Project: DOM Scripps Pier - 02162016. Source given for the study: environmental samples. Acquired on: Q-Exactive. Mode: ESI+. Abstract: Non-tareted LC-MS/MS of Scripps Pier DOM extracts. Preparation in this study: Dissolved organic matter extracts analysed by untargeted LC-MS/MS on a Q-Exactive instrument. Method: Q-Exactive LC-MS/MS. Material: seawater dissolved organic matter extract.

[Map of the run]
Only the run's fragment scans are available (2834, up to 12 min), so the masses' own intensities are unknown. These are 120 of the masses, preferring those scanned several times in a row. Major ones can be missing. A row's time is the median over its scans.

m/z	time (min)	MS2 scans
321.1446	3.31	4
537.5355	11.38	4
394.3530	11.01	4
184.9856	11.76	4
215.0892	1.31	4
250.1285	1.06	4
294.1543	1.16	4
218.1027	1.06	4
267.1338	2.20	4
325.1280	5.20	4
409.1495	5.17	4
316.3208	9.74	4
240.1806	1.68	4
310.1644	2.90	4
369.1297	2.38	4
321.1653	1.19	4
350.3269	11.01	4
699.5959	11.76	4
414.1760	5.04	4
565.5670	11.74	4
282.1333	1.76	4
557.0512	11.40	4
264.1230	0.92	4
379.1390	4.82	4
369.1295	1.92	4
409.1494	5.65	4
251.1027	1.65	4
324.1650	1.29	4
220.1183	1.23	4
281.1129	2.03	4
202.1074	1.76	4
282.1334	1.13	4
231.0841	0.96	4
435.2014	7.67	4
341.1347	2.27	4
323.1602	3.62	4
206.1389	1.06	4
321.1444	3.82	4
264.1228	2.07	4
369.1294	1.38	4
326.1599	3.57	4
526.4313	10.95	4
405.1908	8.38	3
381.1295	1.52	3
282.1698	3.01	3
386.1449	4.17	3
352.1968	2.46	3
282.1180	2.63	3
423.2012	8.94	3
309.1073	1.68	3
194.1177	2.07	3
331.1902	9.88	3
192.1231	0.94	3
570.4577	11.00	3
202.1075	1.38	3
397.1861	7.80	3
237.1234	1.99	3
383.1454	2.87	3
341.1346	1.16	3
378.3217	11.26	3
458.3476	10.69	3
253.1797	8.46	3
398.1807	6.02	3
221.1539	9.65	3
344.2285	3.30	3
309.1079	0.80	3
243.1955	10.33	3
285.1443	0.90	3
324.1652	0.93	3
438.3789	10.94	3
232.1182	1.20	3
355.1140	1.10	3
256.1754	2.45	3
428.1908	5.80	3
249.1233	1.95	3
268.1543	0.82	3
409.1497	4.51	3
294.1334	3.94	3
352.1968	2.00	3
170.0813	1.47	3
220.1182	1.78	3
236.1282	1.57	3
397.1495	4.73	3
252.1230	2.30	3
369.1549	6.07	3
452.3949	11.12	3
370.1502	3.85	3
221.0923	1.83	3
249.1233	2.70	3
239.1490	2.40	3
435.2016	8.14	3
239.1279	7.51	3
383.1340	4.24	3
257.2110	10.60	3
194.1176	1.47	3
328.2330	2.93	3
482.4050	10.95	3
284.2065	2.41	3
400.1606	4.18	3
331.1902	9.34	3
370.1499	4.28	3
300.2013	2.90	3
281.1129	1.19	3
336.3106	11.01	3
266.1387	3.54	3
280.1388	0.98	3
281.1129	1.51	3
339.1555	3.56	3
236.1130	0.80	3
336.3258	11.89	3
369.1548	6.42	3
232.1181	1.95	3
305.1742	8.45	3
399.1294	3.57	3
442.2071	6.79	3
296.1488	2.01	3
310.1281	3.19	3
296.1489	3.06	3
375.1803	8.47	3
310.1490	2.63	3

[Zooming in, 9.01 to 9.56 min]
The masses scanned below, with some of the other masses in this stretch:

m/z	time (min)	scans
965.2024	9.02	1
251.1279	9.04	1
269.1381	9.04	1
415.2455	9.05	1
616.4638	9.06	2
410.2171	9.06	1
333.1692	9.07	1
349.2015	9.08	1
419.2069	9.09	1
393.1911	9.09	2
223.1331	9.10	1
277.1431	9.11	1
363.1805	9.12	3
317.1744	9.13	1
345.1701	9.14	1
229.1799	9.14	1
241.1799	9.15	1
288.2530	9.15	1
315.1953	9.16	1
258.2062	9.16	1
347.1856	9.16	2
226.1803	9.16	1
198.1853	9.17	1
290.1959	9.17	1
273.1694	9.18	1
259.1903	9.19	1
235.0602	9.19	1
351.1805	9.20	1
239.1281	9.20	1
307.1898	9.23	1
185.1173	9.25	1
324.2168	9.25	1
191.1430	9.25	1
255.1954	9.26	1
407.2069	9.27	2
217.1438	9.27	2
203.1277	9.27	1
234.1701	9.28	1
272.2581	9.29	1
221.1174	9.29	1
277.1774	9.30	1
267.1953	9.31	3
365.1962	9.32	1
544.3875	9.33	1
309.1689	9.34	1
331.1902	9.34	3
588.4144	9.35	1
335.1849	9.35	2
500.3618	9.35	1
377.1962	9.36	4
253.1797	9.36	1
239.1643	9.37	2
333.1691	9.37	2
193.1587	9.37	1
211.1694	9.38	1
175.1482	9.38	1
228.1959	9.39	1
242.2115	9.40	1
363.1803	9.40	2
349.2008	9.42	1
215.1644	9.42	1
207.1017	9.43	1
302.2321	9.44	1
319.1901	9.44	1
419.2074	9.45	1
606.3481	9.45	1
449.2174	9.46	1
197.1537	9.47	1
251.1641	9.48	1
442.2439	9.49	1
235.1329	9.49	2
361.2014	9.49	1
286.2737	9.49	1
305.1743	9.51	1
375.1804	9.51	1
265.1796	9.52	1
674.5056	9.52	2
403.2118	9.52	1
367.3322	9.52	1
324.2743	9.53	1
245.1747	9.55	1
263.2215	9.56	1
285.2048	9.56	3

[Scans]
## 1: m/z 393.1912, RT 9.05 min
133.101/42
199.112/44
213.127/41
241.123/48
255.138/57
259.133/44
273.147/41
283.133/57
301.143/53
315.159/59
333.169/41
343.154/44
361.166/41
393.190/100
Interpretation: C21H29O7+; most likely C21H28O7 as [M+H]+. No structure assigned.
Peak assignments:
133.101 C10H13+
199.112 C14H15O+
213.127 C15H17O+
241.123 C16H17O2+
255.138 C17H19O2+
259.133 C16H19O3+
283.133 C18H19O3+
301.143 C18H21O4+ loss of C3H8O3
315.159 C19H23O4+ loss of C2H6O3
333.169 C19H25O5+ loss of C2H4O2
343.154 C20H23O5+
361.166 C20H25O6+ loss of CH4O
393.190 C21H29O7+ precursor

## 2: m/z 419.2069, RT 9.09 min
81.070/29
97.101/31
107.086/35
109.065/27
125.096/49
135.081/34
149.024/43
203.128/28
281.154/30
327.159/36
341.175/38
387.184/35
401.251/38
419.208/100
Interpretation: Composition C23H31O7+; not identified further.
Peak assignments:
81.070 C6H9+
97.101 C7H13+
107.086 C8H11+
109.065 C7H9O+
125.096 C8H13O+
135.081 C9H11O+
149.024 C8H5O3+
203.128 C10H19O4+
281.154 C19H21O2+
327.159 C20H23O4+ loss of C3H8O3
341.175 C21H25O4+ loss of C2H6O3
419.208 C23H31O7+ precursor

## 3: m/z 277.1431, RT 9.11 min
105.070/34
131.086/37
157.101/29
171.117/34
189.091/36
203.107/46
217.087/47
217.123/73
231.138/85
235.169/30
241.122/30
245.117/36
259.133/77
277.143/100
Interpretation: Composition C16H21O4+; not identified further.
Peak assignments:
105.070 C8H9+
131.086 C10H11+
157.101 C12H13+
171.117 C13H15+
189.091 C12H13O2+ loss of C4H8O2
203.107 C13H15O2+ loss of C3H6O2
217.087 C13H13O3+ loss of C3H8O
217.123 C14H17O2+ loss of C2H4O2
231.138 C15H19O2+ loss of CH2O2
241.122 C16H17O2+ loss of 2 H2O
245.117 C15H17O3+ loss of CH4O
259.133 C16H19O3+ loss of H2O
277.143 C16H21O4+ precursor

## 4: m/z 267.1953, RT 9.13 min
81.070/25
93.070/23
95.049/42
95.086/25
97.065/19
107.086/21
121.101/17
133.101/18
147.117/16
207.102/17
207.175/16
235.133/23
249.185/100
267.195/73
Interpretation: Composition C16H27O3+; not identified further.
Peak assignments:
81.070 C6H9+
93.070 C7H9+
95.049 C6H7O+
95.086 C7H11+
97.065 C6H9O+
107.086 C8H11+
121.101 C9H13+
133.101 C10H13+
147.117 C11H15+
207.175 C14H23O+ loss of C2H4O2
249.185 C16H25O2+ loss of H2O
267.195 C16H27O3+ precursor

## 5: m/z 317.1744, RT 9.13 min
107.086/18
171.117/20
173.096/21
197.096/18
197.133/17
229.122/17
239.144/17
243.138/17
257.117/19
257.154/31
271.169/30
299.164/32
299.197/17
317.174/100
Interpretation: Composition C19H25O4+; not identified further.
Peak assignments:
107.086 C8H11+
171.117 C13H15+
173.096 C12H13O+
197.096 C14H13O+
197.133 C15H17+
229.122 C15H17O2+ loss of C4H8O2
239.144 C17H19O+ loss of C2H6O3
243.138 C16H19O2+ loss of C3H6O2
257.117 C16H17O3+ loss of C3H8O
257.154 C17H21O2+ loss of C2H4O2
271.169 C18H23O2+ loss of CH2O2
299.164 C19H23O3+ loss of H2O
317.174 C19H25O4+ precursor

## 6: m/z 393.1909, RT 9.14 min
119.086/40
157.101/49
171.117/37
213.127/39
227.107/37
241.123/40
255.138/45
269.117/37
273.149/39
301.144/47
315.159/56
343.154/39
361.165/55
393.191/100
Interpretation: C21H29O7+; most likely C21H28O7 as [M+H]+. No structure assigned.
Peak assignments:
119.086 C9H11+
157.101 C12H13+
171.117 C13H15+
213.127 C15H17O+
227.107 C15H15O2+
241.123 C16H17O2+
255.138 C17H19O2+
273.149 C17H21O3+
301.144 C18H21O4+ loss of C3H8O3
315.159 C19H23O4+ loss of C2H6O3
343.154 C20H23O5+
361.165 C20H25O6+ loss of CH4O
393.191 C21H29O7+ precursor

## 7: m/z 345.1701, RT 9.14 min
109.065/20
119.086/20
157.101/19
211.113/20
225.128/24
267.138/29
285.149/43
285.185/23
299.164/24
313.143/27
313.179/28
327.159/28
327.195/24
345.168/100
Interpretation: Composition C20H25O5+; not identified further.
Peak assignments:
109.065 C7H9O+
119.086 C9H11+
157.101 C12H13+
225.128 C16H17O+
267.138 C18H19O2+ loss of C2H6O3
285.149 C18H21O3+ loss of C2H4O2
299.164 C19H23O3+ loss of CH2O2
313.143 C19H21O4+ loss of CH4O
327.159 C20H23O4+ loss of H2O
345.168 C20H25O5+ precursor

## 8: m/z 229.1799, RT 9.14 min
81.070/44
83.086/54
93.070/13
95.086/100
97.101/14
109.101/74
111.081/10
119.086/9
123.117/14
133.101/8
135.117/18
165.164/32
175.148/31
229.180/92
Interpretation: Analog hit: Brassylic acid | O=C(O)CCCCCCCCCCCC(=O)O | [M+H-H2O]+ | delta +2.0157 | +H2. That gives C13H25O3+. Likely change: two more hydrogens (a reduced form). The link is tentative.
Peak assignments:
81.070 C6H9+
83.086 C6H11+
93.070 C7H9+
95.086 C7H11+
97.101 C7H13+
109.101 C8H13+
111.081 C7H11O+
119.086 C9H11+
123.117 C9H15+
133.101 C10H13+
135.117 C10H15+
165.164 C12H21+ loss of CH2O2 + H2O
175.148 C13H19+ loss of 3 H2O
229.180 C13H25O3+ precursor

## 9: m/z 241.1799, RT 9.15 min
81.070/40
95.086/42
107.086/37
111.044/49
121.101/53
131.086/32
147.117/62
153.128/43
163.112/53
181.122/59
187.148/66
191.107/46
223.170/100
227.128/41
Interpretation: C14H25O3+; most likely C14H24O3 as [M+H]+. No structure assigned.
Peak assignments:
81.070 C6H9+
95.086 C7H11+
107.086 C8H11+
111.044 C6H7O2+
121.101 C9H13+
131.086 C10H11+
147.117 C11H15+
153.128 C10H17O+ loss of C4H8O2
163.112 C11H15O+
181.122 C11H17O2+ loss of C3H8O
187.148 C14H19+ loss of 3 H2O
223.170 C14H23O2+ loss of H2O

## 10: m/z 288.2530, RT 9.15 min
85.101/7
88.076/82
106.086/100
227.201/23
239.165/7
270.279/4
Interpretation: [M+H]+ of C16H33NO3: Lauryl diethanolamide, CCCCCCCCCCCC(=O)N(CCO)CCO, or an isomer much like it. Likely class: Fatty Acyls.
Structure candidates for C16H33NO3 [M+H]+, most likely first:
Lauryl diethanolamide, CCCCCCCCCCCC(=O)N(CCO)CCO (0.11)
other (0.89)
Peak assignments:
85.101 C6H13+
88.076 C4H10NO+
106.086 C4H12NO2+
227.201 C14H27O2+ loss of C2H7NO

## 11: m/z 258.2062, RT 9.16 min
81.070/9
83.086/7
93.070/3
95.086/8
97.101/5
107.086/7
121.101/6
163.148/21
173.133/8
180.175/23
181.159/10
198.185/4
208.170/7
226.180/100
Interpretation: Composition C14H28NO3+; not identified further. Likely class: Fatty Acyls.
Peak assignments:
81.070 C6H9+
83.086 C6H11+
95.086 C7H11+
97.101 C7H13+
107.086 C8H11+
121.101 C9H13+
163.148 C12H19+
173.133 C13H17+
180.175 C12H22N+ loss of C2H6O3
181.159 C12H21O+ loss of C2H7NO2
208.170 C13H22NO+
226.180 C13H24NO2+ loss of CH4O

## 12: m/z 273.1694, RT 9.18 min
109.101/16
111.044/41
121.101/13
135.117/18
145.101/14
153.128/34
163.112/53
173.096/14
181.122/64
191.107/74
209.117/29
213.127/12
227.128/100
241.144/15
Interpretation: C14H25O5+; most likely C14H24O5 as [M+H]+. No structure assigned.
Peak assignments:
109.101 C8H13+
111.044 C6H7O2+
121.101 C9H13+
135.117 C10H15+
145.101 C11H13+
153.128 C10H17O+
163.112 C11H15O+
173.096 C12H13O+
181.122 C11H17O2+ loss of C3H8O3
191.107 C12H15O2+
209.117 C12H17O3+
227.128 C12H19O4+ loss of C2H6O
241.144 C13H21O4+ loss of CH4O

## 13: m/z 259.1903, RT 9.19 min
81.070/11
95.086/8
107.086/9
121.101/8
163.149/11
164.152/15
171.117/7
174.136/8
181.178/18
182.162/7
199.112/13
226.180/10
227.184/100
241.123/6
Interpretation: Ion formula probably C14H27O4+. Some main peaks are unassigned, so the spectrum may be mixed.

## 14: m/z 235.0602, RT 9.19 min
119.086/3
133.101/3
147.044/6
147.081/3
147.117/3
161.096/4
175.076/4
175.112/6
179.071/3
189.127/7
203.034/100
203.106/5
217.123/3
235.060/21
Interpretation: C12H11O5+; most likely C12H10O5 as [M+H]+. No structure assigned.
Peak assignments:
147.044 C9H7O2+ loss of C3H4O3
203.034 C11H7O4+ loss of CH4O
235.060 C12H11O5+ precursor

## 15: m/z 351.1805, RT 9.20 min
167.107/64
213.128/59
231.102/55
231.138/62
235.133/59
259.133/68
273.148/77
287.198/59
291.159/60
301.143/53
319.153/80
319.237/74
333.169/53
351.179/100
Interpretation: C19H27O6+; most likely C19H26O6 as [M+H]+. No structure assigned.
Peak assignments:
167.107 C10H15O2+
213.128 C15H17O+
231.102 C14H15O3+
231.138 C15H19O2+
235.133 C14H19O3+
259.133 C16H19O3+ loss of C3H8O3
273.148 C17H21O3+ loss of C2H6O3
291.159 C17H23O4+ loss of C2H4O2
301.143 C18H21O4+
319.153 C18H23O5+ loss of CH4O
333.169 C19H25O5+ loss of H2O
351.179 C19H27O6+ precursor

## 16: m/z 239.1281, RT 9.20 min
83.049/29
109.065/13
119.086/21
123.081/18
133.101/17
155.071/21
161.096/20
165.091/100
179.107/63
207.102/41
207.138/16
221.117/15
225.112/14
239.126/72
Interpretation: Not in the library, but it fragments like Methyl jasmonate (CCC=CCC1C(=O)CCC1CC(=O)OC) offset by +13.9793 = +O -H2. Formula C13H18O4, [M+H]+. The formula is firmer than the structure.
Peak assignments:
83.049 C5H7O+
109.065 C7H9O+
119.086 C9H11+
123.081 C8H11O+
133.101 C10H13+
161.096 C11H13O+ loss of C2H6O3
165.091 C10H13O2+ loss of C3H6O2
179.107 C11H15O2+ loss of C2H4O2
207.102 C12H15O3+ loss of CH4O
221.117 C13H17O3+ loss of H2O
239.126 C13H19O4+ precursor

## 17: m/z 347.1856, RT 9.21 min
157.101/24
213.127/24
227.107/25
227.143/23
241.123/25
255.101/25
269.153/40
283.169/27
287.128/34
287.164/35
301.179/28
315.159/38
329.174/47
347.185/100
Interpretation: Composition C20H27O5+; not identified further.
Peak assignments:
157.101 C12H13+
213.127 C15H17O+
227.107 C15H15O2+
227.143 C16H19O+
241.123 C16H17O2+
269.153 C18H21O2+ loss of C2H6O3
283.169 C19H23O2+ loss of CH2O2 + H2O
287.128 C17H19O4+ loss of C3H8O
287.164 C18H23O3+ loss of C2H4O2
301.179 C19H25O3+ loss of CH2O2
315.159 C19H23O4+ loss of CH4O
329.174 C20H25O4+ loss of H2O
347.185 C20H27O5+ precursor

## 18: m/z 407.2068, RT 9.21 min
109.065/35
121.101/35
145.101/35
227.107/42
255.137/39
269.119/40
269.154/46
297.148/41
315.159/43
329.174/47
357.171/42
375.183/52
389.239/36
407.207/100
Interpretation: C22H31O7+; most likely C22H30O7 as [M+H]+. No structure assigned.
Peak assignments:
109.065 C7H9O+
121.101 C9H13+
145.101 C11H13+
227.107 C15H15O2+
255.137 C17H19O2+
269.154 C18H21O2+
315.159 C19H23O4+ loss of C3H8O3
329.174 C20H25O4+ loss of C2H6O3
357.171 C21H25O5+
407.207 C22H31O7+ precursor

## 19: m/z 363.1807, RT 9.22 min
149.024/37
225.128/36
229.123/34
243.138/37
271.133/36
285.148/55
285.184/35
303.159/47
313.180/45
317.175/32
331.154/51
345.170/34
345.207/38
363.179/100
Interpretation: C20H27O6+; most likely C20H26O6 as [M+H]+. No structure assigned.
Peak assignments:
149.024 C8H5O3+
225.128 C16H17O+
229.123 C15H17O2+
243.138 C16H19O2+
271.133 C17H19O3+ loss of C3H8O3
285.148 C18H21O3+ loss of C2H6O3
285.184 C19H25O2+ loss of CH2O4
303.159 C18H23O4+ loss of C2H4O2
317.175 C19H25O4+ loss of CH2O2
331.154 C19H23O5+ loss of CH4O
345.170 C20H25O5+ loss of H2O
363.179 C20H27O6+ precursor

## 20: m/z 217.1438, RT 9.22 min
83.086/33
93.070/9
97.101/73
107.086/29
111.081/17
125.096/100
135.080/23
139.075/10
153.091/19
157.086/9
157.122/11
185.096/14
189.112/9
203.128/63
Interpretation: Likely Dimethyl azelate, COC(=O)CCCCCCCC(=O)OC (C11H20O4, [M+H]+). Likely class: Fatty Acyls.
Structure candidates for C11H20O4 [M+H]+, most likely first:
Dimethyl azelate, COC(=O)CCCCCCCC(=O)OC (0.71)
10-Methoxy-10-oxodecanoic acid, COC(=O)CCCCCCCCC(=O)O (0.04)
other (0.25)
Peak assignments:
83.086 C6H11+
93.070 C7H9+
97.101 C7H13+
107.086 C8H11+
111.081 C7H11O+
125.096 C8H13O+ loss of C3H8O3
135.080 C9H11O+
139.075 C8H11O2+
153.091 C9H13O2+
157.086 C8H13O3+ loss of C3H8O
157.122 C9H17O2+ (piece *CCCCCCCC(=O)OC)
189.112 C9H17O4+ loss of C2H4
203.128 C10H19O4+ loss of CH2

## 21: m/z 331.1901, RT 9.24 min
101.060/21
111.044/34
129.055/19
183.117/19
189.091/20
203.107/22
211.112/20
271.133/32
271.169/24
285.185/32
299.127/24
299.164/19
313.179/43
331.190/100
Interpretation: Composition C20H27O4+; not identified further.
Peak assignments:
101.060 C5H9O2+
111.044 C6H7O2+
129.055 C6H9O3+
183.117 C14H15+
189.091 C12H13O2+
203.107 C13H15O2+
211.112 C15H15O+
271.133 C17H19O3+ loss of C3H8O
271.169 C18H23O2+ loss of C2H4O2
285.185 C19H25O2+ loss of CH2O2
299.164 C19H23O3+ loss of CH4O
313.179 C20H25O3+ loss of H2O
331.190 C20H27O4+ precursor

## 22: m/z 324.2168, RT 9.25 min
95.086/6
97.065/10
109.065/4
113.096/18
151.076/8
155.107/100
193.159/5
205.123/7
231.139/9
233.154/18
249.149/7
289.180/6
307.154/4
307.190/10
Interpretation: Composition C18H30NO4+; not identified further.
Peak assignments:
95.086 C7H11+
97.065 C6H9O+
109.065 C7H9O+
113.096 C7H13O+
151.076 C9H11O2+
155.107 C9H15O2+
193.159 C13H21O+
205.123 C13H17O2+
231.139 C15H19O2+
233.154 C15H21O2+ loss of C3H9NO2
249.149 C15H21O3+ loss of C3H9NO
289.180 C18H25O3+ loss of H2O + NH3
307.190 C18H27O4+ loss of NH3

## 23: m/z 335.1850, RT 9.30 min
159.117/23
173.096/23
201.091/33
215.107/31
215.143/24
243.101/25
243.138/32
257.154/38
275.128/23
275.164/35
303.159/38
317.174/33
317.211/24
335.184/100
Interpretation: Composition C19H27O5+; not identified further.
Peak assignments:
159.117 C12H15+
173.096 C12H13O+
201.091 C13H13O2+
215.107 C14H15O2+
215.143 C15H19O+
243.138 C16H19O2+ loss of C3H8O3
257.154 C17H21O2+ loss of C2H6O3
275.128 C16H19O4+ loss of C3H8O
275.164 C17H23O3+ loss of C2H4O2
303.159 C18H23O4+ loss of CH4O
317.174 C19H25O4+ loss of H2O
335.184 C19H27O5+ precursor

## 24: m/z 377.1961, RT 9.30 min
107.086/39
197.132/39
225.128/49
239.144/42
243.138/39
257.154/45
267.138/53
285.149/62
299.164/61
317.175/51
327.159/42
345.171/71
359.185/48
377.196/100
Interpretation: Composition C21H29O6+; not identified further.
Peak assignments:
107.086 C8H11+
197.132 C15H17+
225.128 C16H17O+
239.144 C17H19O+
243.138 C16H19O2+
257.154 C17H21O2+
267.138 C18H19O2+
285.149 C18H21O3+ loss of C3H8O3
299.164 C19H23O3+ loss of C2H6O3
317.175 C19H25O4+ loss of C2H4O2
327.159 C20H23O4+
345.171 C20H25O5+ loss of CH4O
359.185 C21H27O5+ loss of H2O
377.196 C21H29O6+ precursor

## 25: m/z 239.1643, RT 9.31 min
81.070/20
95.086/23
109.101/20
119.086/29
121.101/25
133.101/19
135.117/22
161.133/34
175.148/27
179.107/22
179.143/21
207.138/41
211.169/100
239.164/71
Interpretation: Composition C14H23O3+; not identified further.
Peak assignments:
81.070 C6H9+
95.086 C7H11+
109.101 C8H13+
119.086 C9H11+
121.101 C9H13+
133.101 C10H13+
135.117 C10H15+
161.133 C12H17+ loss of C2H6O3
175.148 C13H19+ loss of CH2O2 + H2O
179.107 C11H15O2+ loss of C3H8O
179.143 C12H19O+ loss of C2H4O2
207.138 C13H19O2+ loss of CH4O
211.169 C13H23O2+ loss of CO
239.164 C14H23O3+ precursor

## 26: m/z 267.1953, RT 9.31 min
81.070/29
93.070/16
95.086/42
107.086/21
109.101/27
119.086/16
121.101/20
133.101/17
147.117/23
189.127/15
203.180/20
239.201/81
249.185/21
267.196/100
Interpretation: Composition C16H27O3+; not identified further.
Peak assignments:
81.070 C6H9+
93.070 C7H9+
95.086 C7H11+
107.086 C8H11+
109.101 C8H13+
119.086 C9H11+
121.101 C9H13+
133.101 C10H13+
147.117 C11H15+
189.127 C13H17O+
203.180 C15H23+ loss of CH2O2 + H2O
239.201 C15H27O2+ loss of CO
249.185 C16H25O2+ loss of H2O
267.196 C16H27O3+ precursor

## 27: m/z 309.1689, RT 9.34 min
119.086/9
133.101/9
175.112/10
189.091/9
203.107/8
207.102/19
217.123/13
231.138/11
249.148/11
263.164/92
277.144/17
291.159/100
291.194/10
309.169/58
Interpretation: C17H25O5+; most likely C17H24O5 as [M+H]+. No structure assigned.
Peak assignments:
119.086 C9H11+
133.101 C10H13+
175.112 C12H15O+
189.091 C12H13O2+
203.107 C13H15O2+
207.102 C12H15O3+
217.123 C14H17O2+ loss of C3H8O3
231.138 C15H19O2+ loss of C2H6O3
249.148 C15H21O3+ loss of C2H4O2
263.164 C16H23O3+ loss of CH2O2
277.144 C16H21O4+ loss of CH4O
291.159 C17H23O4+ loss of H2O
309.169 C17H25O5+ precursor

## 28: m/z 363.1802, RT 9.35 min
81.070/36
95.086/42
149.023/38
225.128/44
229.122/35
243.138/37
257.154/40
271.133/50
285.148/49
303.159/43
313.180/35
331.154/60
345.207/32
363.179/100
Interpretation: C20H27O6+; most likely C20H26O6 as [M+H]+. No structure assigned.
Peak assignments:
81.070 C6H9+
95.086 C7H11+
149.023 C8H5O3+
225.128 C16H17O+
229.122 C15H17O2+
243.138 C16H19O2+
257.154 C17H21O2+
271.133 C17H19O3+ loss of C3H8O3
285.148 C18H21O3+ loss of C2H6O3
303.159 C18H23O4+ loss of C2H4O2
331.154 C19H23O5+ loss of CH4O
363.179 C20H27O6+ precursor

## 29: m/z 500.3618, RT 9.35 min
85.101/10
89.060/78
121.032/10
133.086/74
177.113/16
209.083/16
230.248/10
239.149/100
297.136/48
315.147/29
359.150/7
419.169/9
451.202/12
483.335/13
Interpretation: Neutral losses: NH3 to 483.335. By mass alone: 133.086 C6H13O3+, 89.060 C4H9O2+, 85.101 C6H13+. Often a marker: 133.086 (polyethylene glycol unit), 89.060 (polyethylene glycol unit); isomers are possible. No formula scored well. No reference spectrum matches.

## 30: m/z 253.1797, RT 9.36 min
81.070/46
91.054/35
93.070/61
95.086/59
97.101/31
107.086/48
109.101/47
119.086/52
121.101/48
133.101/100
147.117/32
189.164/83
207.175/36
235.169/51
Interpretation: Composition C15H25O3+; not identified further.
Peak assignments:
81.070 C6H9+
91.054 C7H7+
93.070 C7H9+
95.086 C7H11+
97.101 C7H13+
107.086 C8H11+
109.101 C8H13+
119.086 C9H11+
121.101 C9H13+
133.101 C10H13+
147.117 C11H15+
189.164 C14H21+ loss of CH2O2 + H2O
207.175 C14H23O+ loss of CH2O2
235.169 C15H23O2+ loss of H2O

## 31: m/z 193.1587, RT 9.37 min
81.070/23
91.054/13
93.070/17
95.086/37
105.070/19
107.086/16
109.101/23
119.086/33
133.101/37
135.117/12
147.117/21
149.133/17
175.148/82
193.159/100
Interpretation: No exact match. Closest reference: b-Caryophyllene oxide, C=C1CCC2OC2(C)CCC2C1CC2(C)C ([M+H]+ 221.1900), shifted by -28.0313 (-C2H4). That gives C13H20O ([M+H]+). The formula is firmer than the structure.
Peak assignments:
81.070 C6H9+
91.054 C7H7+
93.070 C7H9+
95.086 C7H11+ loss of C6H10O
105.070 C8H9+ loss of C5H12O
107.086 C8H11+ loss of C5H10O
109.101 C8H13+ loss of C5H8O
119.086 C9H11+ loss of C4H10O
133.101 C10H13+ loss of C3H8O
135.117 C10H15+ loss of C3H6O
147.117 C11H15+ loss of C2H6O
149.133 C11H17+ loss of C2H4O
175.148 C13H19+ loss of H2O
193.159 C13H21O+ precursor

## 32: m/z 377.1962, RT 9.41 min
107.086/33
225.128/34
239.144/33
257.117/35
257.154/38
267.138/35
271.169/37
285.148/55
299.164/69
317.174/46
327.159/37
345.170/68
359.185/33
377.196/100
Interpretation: C21H29O6+; most likely C21H28O6 as [M+H]+. No structure assigned.
Peak assignments:
107.086 C8H11+
225.128 C16H17O+
239.144 C17H19O+
257.117 C16H17O3+
257.154 C17H21O2+
267.138 C18H19O2+
271.169 C18H23O2+
285.148 C18H21O3+ loss of C3H8O3
299.164 C19H23O3+ loss of C2H6O3
317.174 C19H25O4+ loss of C2H4O2
327.159 C20H23O4+
345.170 C20H25O5+ loss of CH4O
359.185 C21H27O5+ loss of H2O
377.196 C21H29O6+ precursor

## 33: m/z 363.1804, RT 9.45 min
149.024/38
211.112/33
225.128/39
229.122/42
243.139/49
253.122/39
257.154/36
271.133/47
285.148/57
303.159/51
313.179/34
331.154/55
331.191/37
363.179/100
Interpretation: C20H27O6+; most likely C20H26O6 as [M+H]+. No structure assigned.
Peak assignments:
149.024 C8H5O3+
211.112 C15H15O+
225.128 C16H17O+
229.122 C15H17O2+
243.139 C16H19O2+
253.122 C17H17O2+
257.154 C17H21O2+
271.133 C17H19O3+ loss of C3H8O3
285.148 C18H21O3+ loss of C2H6O3
303.159 C18H23O4+ loss of C2H4O2
331.154 C19H23O5+ loss of CH4O
363.179 C20H27O6+ precursor

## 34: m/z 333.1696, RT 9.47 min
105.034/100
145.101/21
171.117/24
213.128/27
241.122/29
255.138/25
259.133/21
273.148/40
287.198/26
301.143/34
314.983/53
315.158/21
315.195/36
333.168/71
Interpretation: Composition C19H25O5+; not identified further.
Peak assignments:
105.034 C7H5O+
145.101 C11H13+
171.117 C13H15+
213.128 C15H17O+
241.122 C16H17O2+ loss of C3H8O3
255.138 C17H19O2+ loss of C2H6O3
259.133 C16H19O3+ loss of C3H6O2
273.148 C17H21O3+ loss of C2H4O2
301.143 C18H21O4+ loss of CH4O
333.168 C19H25O5+ precursor

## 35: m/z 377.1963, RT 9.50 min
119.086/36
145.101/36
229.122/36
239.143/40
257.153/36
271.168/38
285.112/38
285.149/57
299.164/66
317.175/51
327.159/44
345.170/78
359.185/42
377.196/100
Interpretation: Composition C21H29O6+; not identified further.
Peak assignments:
119.086 C9H11+
145.101 C11H13+
229.122 C15H17O2+
239.143 C17H19O+
257.153 C17H21O2+
285.149 C18H21O3+ loss of C3H8O3
299.164 C19H23O3+ loss of C2H6O3
317.175 C19H25O4+ loss of C2H4O2
327.159 C20H23O4+
345.170 C20H25O5+ loss of CH4O
359.185 C21H27O5+ loss of H2O
377.196 C21H29O6+ precursor

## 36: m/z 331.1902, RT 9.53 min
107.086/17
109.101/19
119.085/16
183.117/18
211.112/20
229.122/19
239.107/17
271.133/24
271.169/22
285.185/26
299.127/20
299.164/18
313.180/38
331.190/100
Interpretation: Composition C20H27O4+; not identified further.
Peak assignments:
107.086 C8H11+
109.101 C8H13+
119.085 C9H11+
183.117 C14H15+
211.112 C15H15O+
229.122 C15H17O2+
271.133 C17H19O3+ loss of C3H8O
271.169 C18H23O2+ loss of C2H4O2
285.185 C19H25O2+ loss of CH2O2
299.164 C19H23O3+ loss of CH4O
313.180 C20H25O3+ loss of H2O
331.190 C20H27O4+ precursor

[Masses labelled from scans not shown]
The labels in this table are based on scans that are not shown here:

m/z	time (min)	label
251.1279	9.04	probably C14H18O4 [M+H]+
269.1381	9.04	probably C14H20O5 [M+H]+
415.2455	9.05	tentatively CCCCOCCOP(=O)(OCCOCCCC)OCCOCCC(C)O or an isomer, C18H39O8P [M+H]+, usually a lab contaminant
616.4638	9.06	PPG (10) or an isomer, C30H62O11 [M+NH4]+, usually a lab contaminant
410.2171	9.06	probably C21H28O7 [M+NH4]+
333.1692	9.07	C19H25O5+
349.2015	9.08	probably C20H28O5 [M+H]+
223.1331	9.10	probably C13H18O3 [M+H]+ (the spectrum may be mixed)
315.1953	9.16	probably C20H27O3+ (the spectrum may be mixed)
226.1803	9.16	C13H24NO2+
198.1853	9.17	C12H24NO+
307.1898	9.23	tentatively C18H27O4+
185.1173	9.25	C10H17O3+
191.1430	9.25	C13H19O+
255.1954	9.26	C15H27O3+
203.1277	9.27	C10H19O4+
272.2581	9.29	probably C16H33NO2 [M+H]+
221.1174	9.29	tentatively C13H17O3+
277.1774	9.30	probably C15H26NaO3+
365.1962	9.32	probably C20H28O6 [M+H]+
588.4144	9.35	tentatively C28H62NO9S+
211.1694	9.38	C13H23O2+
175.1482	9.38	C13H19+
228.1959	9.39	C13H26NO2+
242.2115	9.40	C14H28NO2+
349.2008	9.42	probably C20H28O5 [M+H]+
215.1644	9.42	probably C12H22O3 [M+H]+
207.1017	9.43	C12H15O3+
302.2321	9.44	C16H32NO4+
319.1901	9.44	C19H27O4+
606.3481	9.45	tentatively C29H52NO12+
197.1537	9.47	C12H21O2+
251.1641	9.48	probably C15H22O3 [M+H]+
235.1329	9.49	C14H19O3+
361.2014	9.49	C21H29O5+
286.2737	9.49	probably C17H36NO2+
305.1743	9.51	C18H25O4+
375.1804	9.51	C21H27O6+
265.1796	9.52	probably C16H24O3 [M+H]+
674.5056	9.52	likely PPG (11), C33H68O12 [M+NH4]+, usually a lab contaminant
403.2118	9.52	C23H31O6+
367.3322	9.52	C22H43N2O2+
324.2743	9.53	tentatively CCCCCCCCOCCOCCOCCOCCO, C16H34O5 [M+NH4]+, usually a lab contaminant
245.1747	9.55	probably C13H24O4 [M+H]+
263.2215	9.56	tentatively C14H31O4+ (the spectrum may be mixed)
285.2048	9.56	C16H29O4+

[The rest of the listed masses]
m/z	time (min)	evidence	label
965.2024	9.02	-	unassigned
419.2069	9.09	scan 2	C23H31O7+
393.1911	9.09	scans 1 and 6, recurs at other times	probably C21H28O7 [M+H]+ (perhaps background, or a peak's tail)
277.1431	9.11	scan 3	C16H21O4+
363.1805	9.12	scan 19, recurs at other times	probably C20H26O6 [M+H]+ (perhaps background, or a peak's tail)
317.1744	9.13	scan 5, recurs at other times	C19H25O4+ (perhaps background, or a peak's tail)
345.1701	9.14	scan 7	C20H25O5+
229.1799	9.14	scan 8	C13H25O3+
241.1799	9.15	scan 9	probably C14H24O3 [M+H]+
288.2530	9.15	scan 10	Lauryl diethanolamide or an isomer, C16H33NO3 [M+H]+, usually a lab contaminant
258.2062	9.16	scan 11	C14H28NO3+
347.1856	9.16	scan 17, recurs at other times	C20H27O5+ (perhaps background, or a peak's tail)
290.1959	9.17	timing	probably [M+NH4]+ of the molecule that gives 273.1694 (C14H24O5)
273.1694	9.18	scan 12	probably C14H24O5 [M+H]+
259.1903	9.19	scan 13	tentatively C14H27O4+ (the spectrum may be mixed)
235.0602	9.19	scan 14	probably C12H10O5 [M+H]+
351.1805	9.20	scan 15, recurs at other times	probably C19H26O6 [M+H]+ (perhaps background, or a peak's tail)
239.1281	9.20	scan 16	probably C13H18O4 [M+H]+
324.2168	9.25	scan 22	C18H30NO4+
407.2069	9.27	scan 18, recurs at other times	probably C22H30O7 [M+H]+ (perhaps background, or a peak's tail)
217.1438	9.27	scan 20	likely Dimethyl azelate, C11H20O4 [M+H]+
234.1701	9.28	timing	probably [M+NH4]+ of the molecule that gives 217.1438 (likely Dimethyl azelate)
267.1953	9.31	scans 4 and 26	C16H27O3+
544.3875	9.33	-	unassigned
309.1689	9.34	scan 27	probably C17H24O5 [M+H]+
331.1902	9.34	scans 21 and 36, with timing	probably [M+H-H2O]+ of the molecule that gives 349.2008 (C20H28O5)
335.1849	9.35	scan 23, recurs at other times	C19H27O5+ (perhaps background, or a peak's tail)
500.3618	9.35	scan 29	unassigned
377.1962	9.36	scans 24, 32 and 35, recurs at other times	probably C21H28O6 [M+H]+ (perhaps background, or a peak's tail)
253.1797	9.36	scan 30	C15H25O3+
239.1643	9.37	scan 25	C14H23O3+
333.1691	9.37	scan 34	C19H25O5+
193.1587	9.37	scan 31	probably C13H20O [M+H]+
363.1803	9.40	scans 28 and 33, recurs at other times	probably C20H26O6 [M+H]+ (perhaps background, or a peak's tail)
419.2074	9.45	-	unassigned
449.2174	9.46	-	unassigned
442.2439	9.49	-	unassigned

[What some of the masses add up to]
- At 9.18 min, 2 masses probably come from one molecule, C14H24O5: 273.1694 [M+H]+ and 290.1959 [M+NH4]+.
- At 9.27 min, 2 masses probably come from one molecule, likely Dimethyl azelate (C11H20O4): 217.1438 [M+H]+ and 234.1701 [M+NH4]+.
- At 9.42 min, 2 masses probably come from one molecule, C20H28O5: 349.2008 [M+H]+ and 331.1902 [M+H-H2O]+.